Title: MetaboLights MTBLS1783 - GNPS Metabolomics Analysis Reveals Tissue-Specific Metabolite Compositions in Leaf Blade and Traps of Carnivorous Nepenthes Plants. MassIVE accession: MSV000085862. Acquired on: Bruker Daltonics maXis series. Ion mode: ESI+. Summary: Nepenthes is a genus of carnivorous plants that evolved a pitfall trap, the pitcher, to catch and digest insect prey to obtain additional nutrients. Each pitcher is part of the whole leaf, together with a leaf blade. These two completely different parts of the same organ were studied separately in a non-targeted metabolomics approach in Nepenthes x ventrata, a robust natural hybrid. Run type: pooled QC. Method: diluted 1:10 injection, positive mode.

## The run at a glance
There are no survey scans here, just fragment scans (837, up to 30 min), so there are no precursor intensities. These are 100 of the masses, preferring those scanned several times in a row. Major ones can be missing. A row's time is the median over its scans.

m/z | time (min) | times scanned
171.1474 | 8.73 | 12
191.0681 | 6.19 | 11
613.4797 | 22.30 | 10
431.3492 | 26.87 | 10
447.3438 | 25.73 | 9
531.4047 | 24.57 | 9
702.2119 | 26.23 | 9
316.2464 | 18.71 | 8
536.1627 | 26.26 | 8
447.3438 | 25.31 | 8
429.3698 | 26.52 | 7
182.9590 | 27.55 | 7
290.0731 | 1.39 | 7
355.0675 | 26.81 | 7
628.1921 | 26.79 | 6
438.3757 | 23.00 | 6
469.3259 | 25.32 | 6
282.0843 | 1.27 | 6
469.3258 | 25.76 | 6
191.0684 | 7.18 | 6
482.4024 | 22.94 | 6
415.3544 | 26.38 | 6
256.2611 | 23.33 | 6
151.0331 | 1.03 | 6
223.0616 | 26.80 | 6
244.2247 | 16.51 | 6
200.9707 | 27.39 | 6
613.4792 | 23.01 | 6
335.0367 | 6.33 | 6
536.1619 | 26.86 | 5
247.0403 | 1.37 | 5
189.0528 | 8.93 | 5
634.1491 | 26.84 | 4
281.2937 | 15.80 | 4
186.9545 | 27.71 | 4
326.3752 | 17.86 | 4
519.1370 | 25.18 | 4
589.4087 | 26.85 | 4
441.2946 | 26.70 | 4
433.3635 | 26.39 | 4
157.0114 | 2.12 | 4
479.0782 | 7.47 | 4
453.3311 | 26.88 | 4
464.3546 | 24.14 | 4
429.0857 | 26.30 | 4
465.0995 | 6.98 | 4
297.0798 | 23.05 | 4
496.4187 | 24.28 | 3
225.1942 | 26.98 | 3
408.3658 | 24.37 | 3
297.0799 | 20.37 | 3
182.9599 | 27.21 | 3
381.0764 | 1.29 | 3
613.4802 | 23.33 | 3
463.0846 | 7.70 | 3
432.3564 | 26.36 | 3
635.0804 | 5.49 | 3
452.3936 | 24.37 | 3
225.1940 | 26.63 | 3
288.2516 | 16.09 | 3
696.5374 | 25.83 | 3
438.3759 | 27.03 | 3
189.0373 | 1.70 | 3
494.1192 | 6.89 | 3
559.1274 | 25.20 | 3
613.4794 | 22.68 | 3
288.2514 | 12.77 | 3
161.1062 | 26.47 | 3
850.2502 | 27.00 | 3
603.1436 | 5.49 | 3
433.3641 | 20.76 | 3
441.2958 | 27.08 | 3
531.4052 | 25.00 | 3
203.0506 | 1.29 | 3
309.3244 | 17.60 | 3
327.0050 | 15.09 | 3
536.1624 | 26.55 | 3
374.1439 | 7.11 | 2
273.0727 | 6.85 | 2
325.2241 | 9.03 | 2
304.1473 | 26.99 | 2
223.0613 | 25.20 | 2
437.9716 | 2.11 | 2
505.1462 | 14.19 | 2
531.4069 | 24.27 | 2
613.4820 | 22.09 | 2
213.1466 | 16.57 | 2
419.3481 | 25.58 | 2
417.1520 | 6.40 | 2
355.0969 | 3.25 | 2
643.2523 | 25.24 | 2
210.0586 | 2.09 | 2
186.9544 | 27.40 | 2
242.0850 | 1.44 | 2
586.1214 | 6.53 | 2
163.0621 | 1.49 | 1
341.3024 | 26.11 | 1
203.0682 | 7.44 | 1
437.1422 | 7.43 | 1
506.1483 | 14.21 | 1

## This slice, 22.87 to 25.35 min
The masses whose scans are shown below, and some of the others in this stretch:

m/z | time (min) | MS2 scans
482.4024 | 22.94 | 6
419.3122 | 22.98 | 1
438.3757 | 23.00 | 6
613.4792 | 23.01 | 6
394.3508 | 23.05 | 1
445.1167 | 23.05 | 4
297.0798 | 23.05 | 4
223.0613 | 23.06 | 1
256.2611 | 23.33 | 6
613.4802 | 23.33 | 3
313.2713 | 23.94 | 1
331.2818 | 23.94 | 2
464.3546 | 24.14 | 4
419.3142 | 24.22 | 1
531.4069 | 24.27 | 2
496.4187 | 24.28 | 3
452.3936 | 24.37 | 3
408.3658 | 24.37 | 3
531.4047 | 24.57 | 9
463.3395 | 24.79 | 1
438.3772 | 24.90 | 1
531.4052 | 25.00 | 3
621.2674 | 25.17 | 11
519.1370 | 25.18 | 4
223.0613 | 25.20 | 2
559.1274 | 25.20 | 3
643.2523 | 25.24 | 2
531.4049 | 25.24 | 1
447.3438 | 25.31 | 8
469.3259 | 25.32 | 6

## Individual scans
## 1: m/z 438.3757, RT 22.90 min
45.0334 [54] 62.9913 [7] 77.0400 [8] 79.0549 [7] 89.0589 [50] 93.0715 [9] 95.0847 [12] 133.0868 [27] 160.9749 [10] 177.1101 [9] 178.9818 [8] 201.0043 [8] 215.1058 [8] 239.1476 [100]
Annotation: Ion C23H52NO6+, likely [M+NH4]+ of C23H48O6; structure open. This scan alone may not settle the call. (p = 0.71).
Peak formulas, by exact mass: m/z 239.1476 C10H23O6+ | m/z 95.0847 C7H11+ | m/z 79.0549 C6H7+ | m/z 45.0334 C2H5O+
Chance of each structure for C23H48O6 [M+NH4]+: 2-[2-[2-[2-(2-tridecoxyethoxy)ethoxy]ethoxy]ethoxy]ethanol, CCCCCCCCCCCCCOCCOCCOCCOCCOCCO 25% | not listed 75%

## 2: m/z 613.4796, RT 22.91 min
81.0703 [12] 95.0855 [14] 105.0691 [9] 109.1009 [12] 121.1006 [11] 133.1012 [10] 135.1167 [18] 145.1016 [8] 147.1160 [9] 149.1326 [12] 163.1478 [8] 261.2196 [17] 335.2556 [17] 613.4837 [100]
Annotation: Ion C39H65O5+, likely [M+H]+ of C39H64O5; structure open. (p = 0.87).
Peak formulas, by exact mass: m/z 613.4837 C39H65O5+ precursor | m/z 335.2556 C21H35O3+ | m/z 261.2196 C18H29O+ | m/z 163.1478 C12H19+ | m/z 149.1326 C11H17+ | m/z 147.1160 C11H15+ | m/z 145.1016 C11H13+ | m/z 135.1167 C10H15+ | m/z 133.1012 C10H13+ | m/z 121.1006 C9H13+ | m/z 109.1009 C8H13+ | m/z 105.0691 C8H9+ | m/z 95.0855 C7H11+ | m/z 81.0703 C6H9+

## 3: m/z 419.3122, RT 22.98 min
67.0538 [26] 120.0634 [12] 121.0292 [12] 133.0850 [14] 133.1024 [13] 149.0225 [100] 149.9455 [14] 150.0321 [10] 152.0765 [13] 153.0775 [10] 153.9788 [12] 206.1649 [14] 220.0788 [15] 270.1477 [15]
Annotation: The ion is C26H43O4+. This scan alone may not settle the call. (p = 0.94).
Peak formulas, by exact mass: m/z 206.1649 C14H22O+• | m/z 150.0321 C8H6O3+• | m/z 149.0225 C8H5O3+ | m/z 121.0292 C7H5O2+ | m/z 67.0538 C5H7+
Chance of each structure for C26H42O4 [M+H]+: Diisononyl phthalate, CC(C)CCCCCCOC(=O)c1ccccc1C(=O)OCCCCCCC(C)C 8% | Octyl decyl phthalate, CCCCCCCCCCOC(=O)c1ccccc1C(=O)OCCCCCCCC 3% | not listed 89%

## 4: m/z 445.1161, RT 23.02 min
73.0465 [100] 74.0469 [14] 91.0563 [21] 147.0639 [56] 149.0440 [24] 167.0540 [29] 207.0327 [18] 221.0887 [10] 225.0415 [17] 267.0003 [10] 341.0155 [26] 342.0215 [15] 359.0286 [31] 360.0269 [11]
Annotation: Reads as siloxane background ion. (p = 0.58)

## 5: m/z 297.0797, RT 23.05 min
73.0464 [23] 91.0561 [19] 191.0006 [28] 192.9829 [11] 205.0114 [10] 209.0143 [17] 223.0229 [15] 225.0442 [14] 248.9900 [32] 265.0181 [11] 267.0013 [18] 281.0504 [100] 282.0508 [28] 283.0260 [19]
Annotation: Reads as siloxane background ion. (p = 0.51)

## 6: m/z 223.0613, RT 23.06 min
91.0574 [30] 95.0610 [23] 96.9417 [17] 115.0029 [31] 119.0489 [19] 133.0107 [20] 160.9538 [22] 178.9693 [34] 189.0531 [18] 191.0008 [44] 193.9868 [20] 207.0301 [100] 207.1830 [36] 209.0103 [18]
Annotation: Low-mass fragments fit 115.0029 C4H3O4+. No formula scored well. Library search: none.

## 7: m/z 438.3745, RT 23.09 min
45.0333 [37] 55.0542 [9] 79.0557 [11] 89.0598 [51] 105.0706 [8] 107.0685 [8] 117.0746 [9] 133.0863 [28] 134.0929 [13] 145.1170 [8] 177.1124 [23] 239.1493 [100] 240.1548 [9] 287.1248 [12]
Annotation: Best ion formula, uncertain: C23H52NO6+. This scan alone may not settle the call. (p = 0.73).
Peak formulas, by exact mass: m/z 239.1493 C10H23O6+ | m/z 105.0706 C8H9+ | m/z 55.0542 C4H7+ | m/z 45.0333 C2H5O+
Chance of each structure for C23H48O6 [M+NH4]+: 2-[2-[2-[2-(2-tridecoxyethoxy)ethoxy]ethoxy]ethoxy]ethanol, CCCCCCCCCCCCCOCCOCCOCCOCCOCCO 25% | not listed 75%

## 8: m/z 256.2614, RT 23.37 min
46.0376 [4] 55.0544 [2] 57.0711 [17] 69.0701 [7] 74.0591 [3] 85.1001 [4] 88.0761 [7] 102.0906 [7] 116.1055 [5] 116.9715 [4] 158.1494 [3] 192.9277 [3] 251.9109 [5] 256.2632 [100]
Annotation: Ion C16H34NO+, likely [M+H]+ of C16H33NO; structure open. (p = 0.82).
Peak formulas, by exact mass: m/z 256.2632 C16H34NO+ precursor | m/z 116.1055 C6H14NO+ | m/z 102.0906 C5H12NO+ | m/z 88.0761 C4H10NO+ | m/z 85.1001 C6H13+ | m/z 74.0591 C3H8NO+ | m/z 69.0701 C5H9+ | m/z 57.0711 C4H9+ | m/z 55.0544 C4H7+
Chance of each structure for C16H33NO [M+H]+: Palmitamide, CCCCCCCCCCCCCCCC(N)=O 22% | not listed 78%

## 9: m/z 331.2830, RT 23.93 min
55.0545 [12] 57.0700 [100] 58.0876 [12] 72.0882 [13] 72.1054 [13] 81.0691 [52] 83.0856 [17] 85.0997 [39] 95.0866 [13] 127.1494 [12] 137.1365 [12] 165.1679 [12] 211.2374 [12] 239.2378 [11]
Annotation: Tentatively the lipid MG 16:0 (C19H38O4, [M+H]+). (p = 0.58).
Peak formulas, by exact mass: m/z 239.2378 C16H31O+ loss of C3H8O3 | m/z 95.0866 C7H11+ | m/z 83.0856 C6H11+ | m/z 81.0691 C6H9+ | m/z 57.0700 C4H9+ | m/z 55.0545 C4H7+

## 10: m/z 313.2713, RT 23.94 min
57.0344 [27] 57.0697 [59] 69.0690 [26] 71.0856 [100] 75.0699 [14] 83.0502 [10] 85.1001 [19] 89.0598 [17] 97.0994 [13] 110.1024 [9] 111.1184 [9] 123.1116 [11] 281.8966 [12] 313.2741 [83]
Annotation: Comes out with scan 9, and together they fit one molecule, C19H38O4, as [M+H]+ there and [M+H-H2O]+ here. That would make the ion C19H37O3+.
Peak formulas, by exact mass: m/z 313.2741 C19H37O3+ precursor | m/z 85.1001 C6H13+ | m/z 83.0502 C5H7O+ | m/z 71.0856 C5H11+ | m/z 69.0690 C5H9+ | m/z 57.0697 C4H9+ | m/z 57.0344 C3H5O+

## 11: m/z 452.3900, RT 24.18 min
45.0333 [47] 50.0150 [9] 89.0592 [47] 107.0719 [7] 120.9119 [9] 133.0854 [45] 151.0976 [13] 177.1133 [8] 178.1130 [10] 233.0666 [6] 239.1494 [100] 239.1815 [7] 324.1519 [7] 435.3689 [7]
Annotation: Best ion formula, uncertain: C24H54NO6+. This scan alone may not settle the call. (p = 0.71).
Peak formulas, by exact mass: m/z 435.3689 C24H51O6+ loss of NH3 | m/z 239.1494 C10H23O6+ | m/z 45.0333 C2H5O+
Chance of each structure for C24H50O6 [M+NH4]+: CCCCCCCCCCCCCCOCCOCCOCCOCCOCCO 27% | CCCCCCCOCCOCCOCCOCCOCCOCCCCCCC 6% | not listed 67%

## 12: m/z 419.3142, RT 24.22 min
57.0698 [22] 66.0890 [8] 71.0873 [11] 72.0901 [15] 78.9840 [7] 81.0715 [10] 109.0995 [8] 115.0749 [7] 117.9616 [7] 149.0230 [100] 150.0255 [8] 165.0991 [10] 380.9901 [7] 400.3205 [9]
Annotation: Ion C26H43O4+, likely [M+H]+ of C26H42O4; structure open. (p = 0.86).
Peak formulas, by exact mass: m/z 149.0230 C8H5O3+ | m/z 115.0749 C6H11O2+ | m/z 57.0698 C4H9+
Chance of each structure for C26H42O4 [M+H]+: Diisononyl phthalate, CC(C)CCCCCCOC(=O)c1ccccc1C(=O)OCCCCCCC(C)C 19% | Octyl decyl phthalate, CCCCCCCCCCOC(=O)c1ccccc1C(=O)OCCCCCCCC 5% | not listed 76%

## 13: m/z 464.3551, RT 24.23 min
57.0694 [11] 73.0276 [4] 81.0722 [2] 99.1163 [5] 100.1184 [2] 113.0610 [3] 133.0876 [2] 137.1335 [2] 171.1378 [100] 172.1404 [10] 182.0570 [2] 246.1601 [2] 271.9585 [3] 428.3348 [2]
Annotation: Tentatively Tetraethylene glycol di(2-ethylhexanoate), CCCCC(CC)C(=O)OCCOCCOCCOCCOC(=O)C(CC)CCCC (C24H46O7, [M+NH4]+). (p = 0.63).
Peak formulas, by exact mass: m/z 171.1378 C10H19O2+ | m/z 99.1163 C7H15+ | m/z 57.0694 C4H9+
Chance of each structure for C24H46O7 [M+NH4]+: Tetraethylene glycol di(2-ethylhexanoate), CCCCC(CC)C(=O)OCCOCCOCCOCCOC(=O)C(CC)CCCC 63% | not listed 37%

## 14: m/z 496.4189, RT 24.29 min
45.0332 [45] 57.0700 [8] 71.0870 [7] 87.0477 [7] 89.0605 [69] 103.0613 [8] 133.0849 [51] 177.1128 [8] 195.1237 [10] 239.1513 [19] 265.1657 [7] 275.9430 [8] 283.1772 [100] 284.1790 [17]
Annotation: Best ion formula, uncertain: C26H58NO7+. (p = 0.67).
Peak formulas, by exact mass: m/z 265.1657 C12H25O6+ | m/z 195.1237 C8H19O5+ | m/z 57.0700 C4H9+ | m/z 45.0332 C2H5O+
Chance of each structure for C26H54O7 [M+NH4]+: 3,6,9,12,15,18-Hexaoxadotriacontan-1-ol, CCCCCCCCCCCCCCOCCOCCOCCOCCOCCOCCO 17% | CCCCCCCCCCCCC(C)OCCOCCOCCOCCOCCOCCO (in silico) 7% | not listed 76%

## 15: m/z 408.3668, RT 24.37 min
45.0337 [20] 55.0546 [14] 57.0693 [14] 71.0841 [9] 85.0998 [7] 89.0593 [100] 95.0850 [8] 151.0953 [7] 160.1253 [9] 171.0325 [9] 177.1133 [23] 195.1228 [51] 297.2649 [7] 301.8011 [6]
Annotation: Ion C22H50NO5+, likely [M+NH4]+ of C22H46O5; structure open. (p = 0.79). Likely class: Organooxygen compounds. This scan alone may not settle the call.
Peak formulas, by exact mass: m/z 195.1228 C8H19O5+ | m/z 151.0953 C6H15O4+ | m/z 95.0850 C7H11+ | m/z 85.0998 C6H13+ | m/z 57.0693 C4H9+ | m/z 55.0546 C4H7+ | m/z 45.0337 C2H5O+
Chance of each structure for C22H46O5 [M+NH4]+: 2-[2-[2-(2-tetradecoxyethoxy)ethoxy]ethoxy]ethanol, CCCCCCCCCCCCCCOCCOCCOCCOCCO 24% | not listed 76%

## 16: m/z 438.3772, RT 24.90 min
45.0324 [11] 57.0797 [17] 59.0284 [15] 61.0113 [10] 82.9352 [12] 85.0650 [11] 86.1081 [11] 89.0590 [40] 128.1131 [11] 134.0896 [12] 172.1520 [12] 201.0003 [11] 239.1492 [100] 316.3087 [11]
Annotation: Best ion formula, uncertain: C23H52NO6+. (p = 0.53).
Peak formulas, by exact mass: m/z 239.1492 C10H23O6+ | m/z 85.0650 C5H9O+ | m/z 45.0324 C2H5O+
Chance of each structure for C23H48O6 [M+NH4]+: 2-[2-[2-[2-(2-tridecoxyethoxy)ethoxy]ethoxy]ethoxy]ethanol, CCCCCCCCCCCCCOCCOCCOCCOCCOCCO 15% | CC(C)CC(C)CCCC(C)CCOCCOCCOCCOCCOCCO 6% | CCC(CCCCCCOCCOCCOCCOCCOCCO)CC(C)C 3% | CCCCCCCCCC(CCC)OCCOCCOCCOCCOCCO 3% | not listed 73%

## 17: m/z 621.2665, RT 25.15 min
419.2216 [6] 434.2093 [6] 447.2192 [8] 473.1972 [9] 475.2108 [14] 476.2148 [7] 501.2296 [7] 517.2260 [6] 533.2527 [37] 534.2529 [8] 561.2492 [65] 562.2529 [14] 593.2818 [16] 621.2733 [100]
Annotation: Losses from the precursor: C2H4O2 to 561.2492, C6H10O4 to 475.2108. No formula scored well. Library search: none.

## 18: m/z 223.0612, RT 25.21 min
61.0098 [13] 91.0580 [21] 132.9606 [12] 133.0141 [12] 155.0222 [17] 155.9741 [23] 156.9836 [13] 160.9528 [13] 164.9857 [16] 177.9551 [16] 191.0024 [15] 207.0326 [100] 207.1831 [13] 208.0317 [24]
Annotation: Losses from the precursor: C6H10O5 to 61.0098. No formula scored well. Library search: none.

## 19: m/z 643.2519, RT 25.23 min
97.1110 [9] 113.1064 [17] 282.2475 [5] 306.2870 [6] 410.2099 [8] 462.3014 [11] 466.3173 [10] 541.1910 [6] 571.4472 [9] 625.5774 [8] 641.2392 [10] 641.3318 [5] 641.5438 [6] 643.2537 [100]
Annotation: Best ion formula, uncertain: C36H36N4NaO6+. Another ion of the same compound would help confirm this.

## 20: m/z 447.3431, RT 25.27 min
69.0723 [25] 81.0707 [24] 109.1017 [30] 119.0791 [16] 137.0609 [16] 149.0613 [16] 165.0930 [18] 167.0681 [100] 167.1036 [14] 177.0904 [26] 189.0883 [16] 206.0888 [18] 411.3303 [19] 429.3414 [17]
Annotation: Best ion formula, uncertain: C28H47O4+. This scan alone may not settle the call. Much of the strong signal is not assigned to this ion.

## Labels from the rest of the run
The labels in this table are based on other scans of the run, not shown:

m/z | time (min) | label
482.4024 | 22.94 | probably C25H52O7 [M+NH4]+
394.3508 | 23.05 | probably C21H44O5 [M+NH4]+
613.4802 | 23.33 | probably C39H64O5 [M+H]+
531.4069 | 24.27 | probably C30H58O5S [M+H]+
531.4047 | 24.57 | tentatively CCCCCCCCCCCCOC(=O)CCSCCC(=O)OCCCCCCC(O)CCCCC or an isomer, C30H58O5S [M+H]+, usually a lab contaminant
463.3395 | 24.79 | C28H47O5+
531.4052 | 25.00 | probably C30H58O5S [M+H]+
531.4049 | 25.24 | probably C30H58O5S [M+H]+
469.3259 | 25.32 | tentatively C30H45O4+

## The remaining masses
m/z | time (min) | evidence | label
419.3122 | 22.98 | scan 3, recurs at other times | probably C26H43O4+ (perhaps background, or a peak's tail)
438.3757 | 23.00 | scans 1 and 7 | probably C23H48O6 [M+NH4]+
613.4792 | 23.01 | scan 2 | probably C39H64O5 [M+H]+
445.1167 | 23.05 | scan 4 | probably a siloxane background ion
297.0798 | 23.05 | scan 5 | probably a siloxane background ion
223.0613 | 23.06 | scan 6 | not assigned
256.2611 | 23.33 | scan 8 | probably C16H33NO [M+H]+
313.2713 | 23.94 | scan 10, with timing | probably [M+H-H2O]+ of the molecule that gives 331.2818 (tentatively MG 16:0)
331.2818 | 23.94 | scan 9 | tentatively MG 16:0, C19H38O4 [M+H]+
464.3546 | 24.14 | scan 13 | tentatively Tetraethylene glycol di(2-ethylhexanoate), C24H46O7 [M+NH4]+, usually a lab contaminant
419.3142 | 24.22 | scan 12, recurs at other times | probably C26H42O4 [M+H]+ (perhaps background, or a peak's tail)
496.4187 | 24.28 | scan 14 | tentatively C26H58NO7+
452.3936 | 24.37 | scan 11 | tentatively C24H54NO6+
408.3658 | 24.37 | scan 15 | probably C22H46O5 [M+NH4]+
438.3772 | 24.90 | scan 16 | tentatively C23H52NO6+
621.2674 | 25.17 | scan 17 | not assigned
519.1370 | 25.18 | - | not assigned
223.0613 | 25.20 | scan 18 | not assigned
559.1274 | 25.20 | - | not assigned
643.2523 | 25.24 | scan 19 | tentatively C36H36N4NaO6+
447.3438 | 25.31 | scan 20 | tentatively C28H47O4+ (the spectrum may be mixed)

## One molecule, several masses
- At 23.94 min, 2 masses probably come from one molecule, tentatively MG 16:0 (C19H38O4): 331.2818 [M+H]+ and 313.2713 [M+H-H2O]+.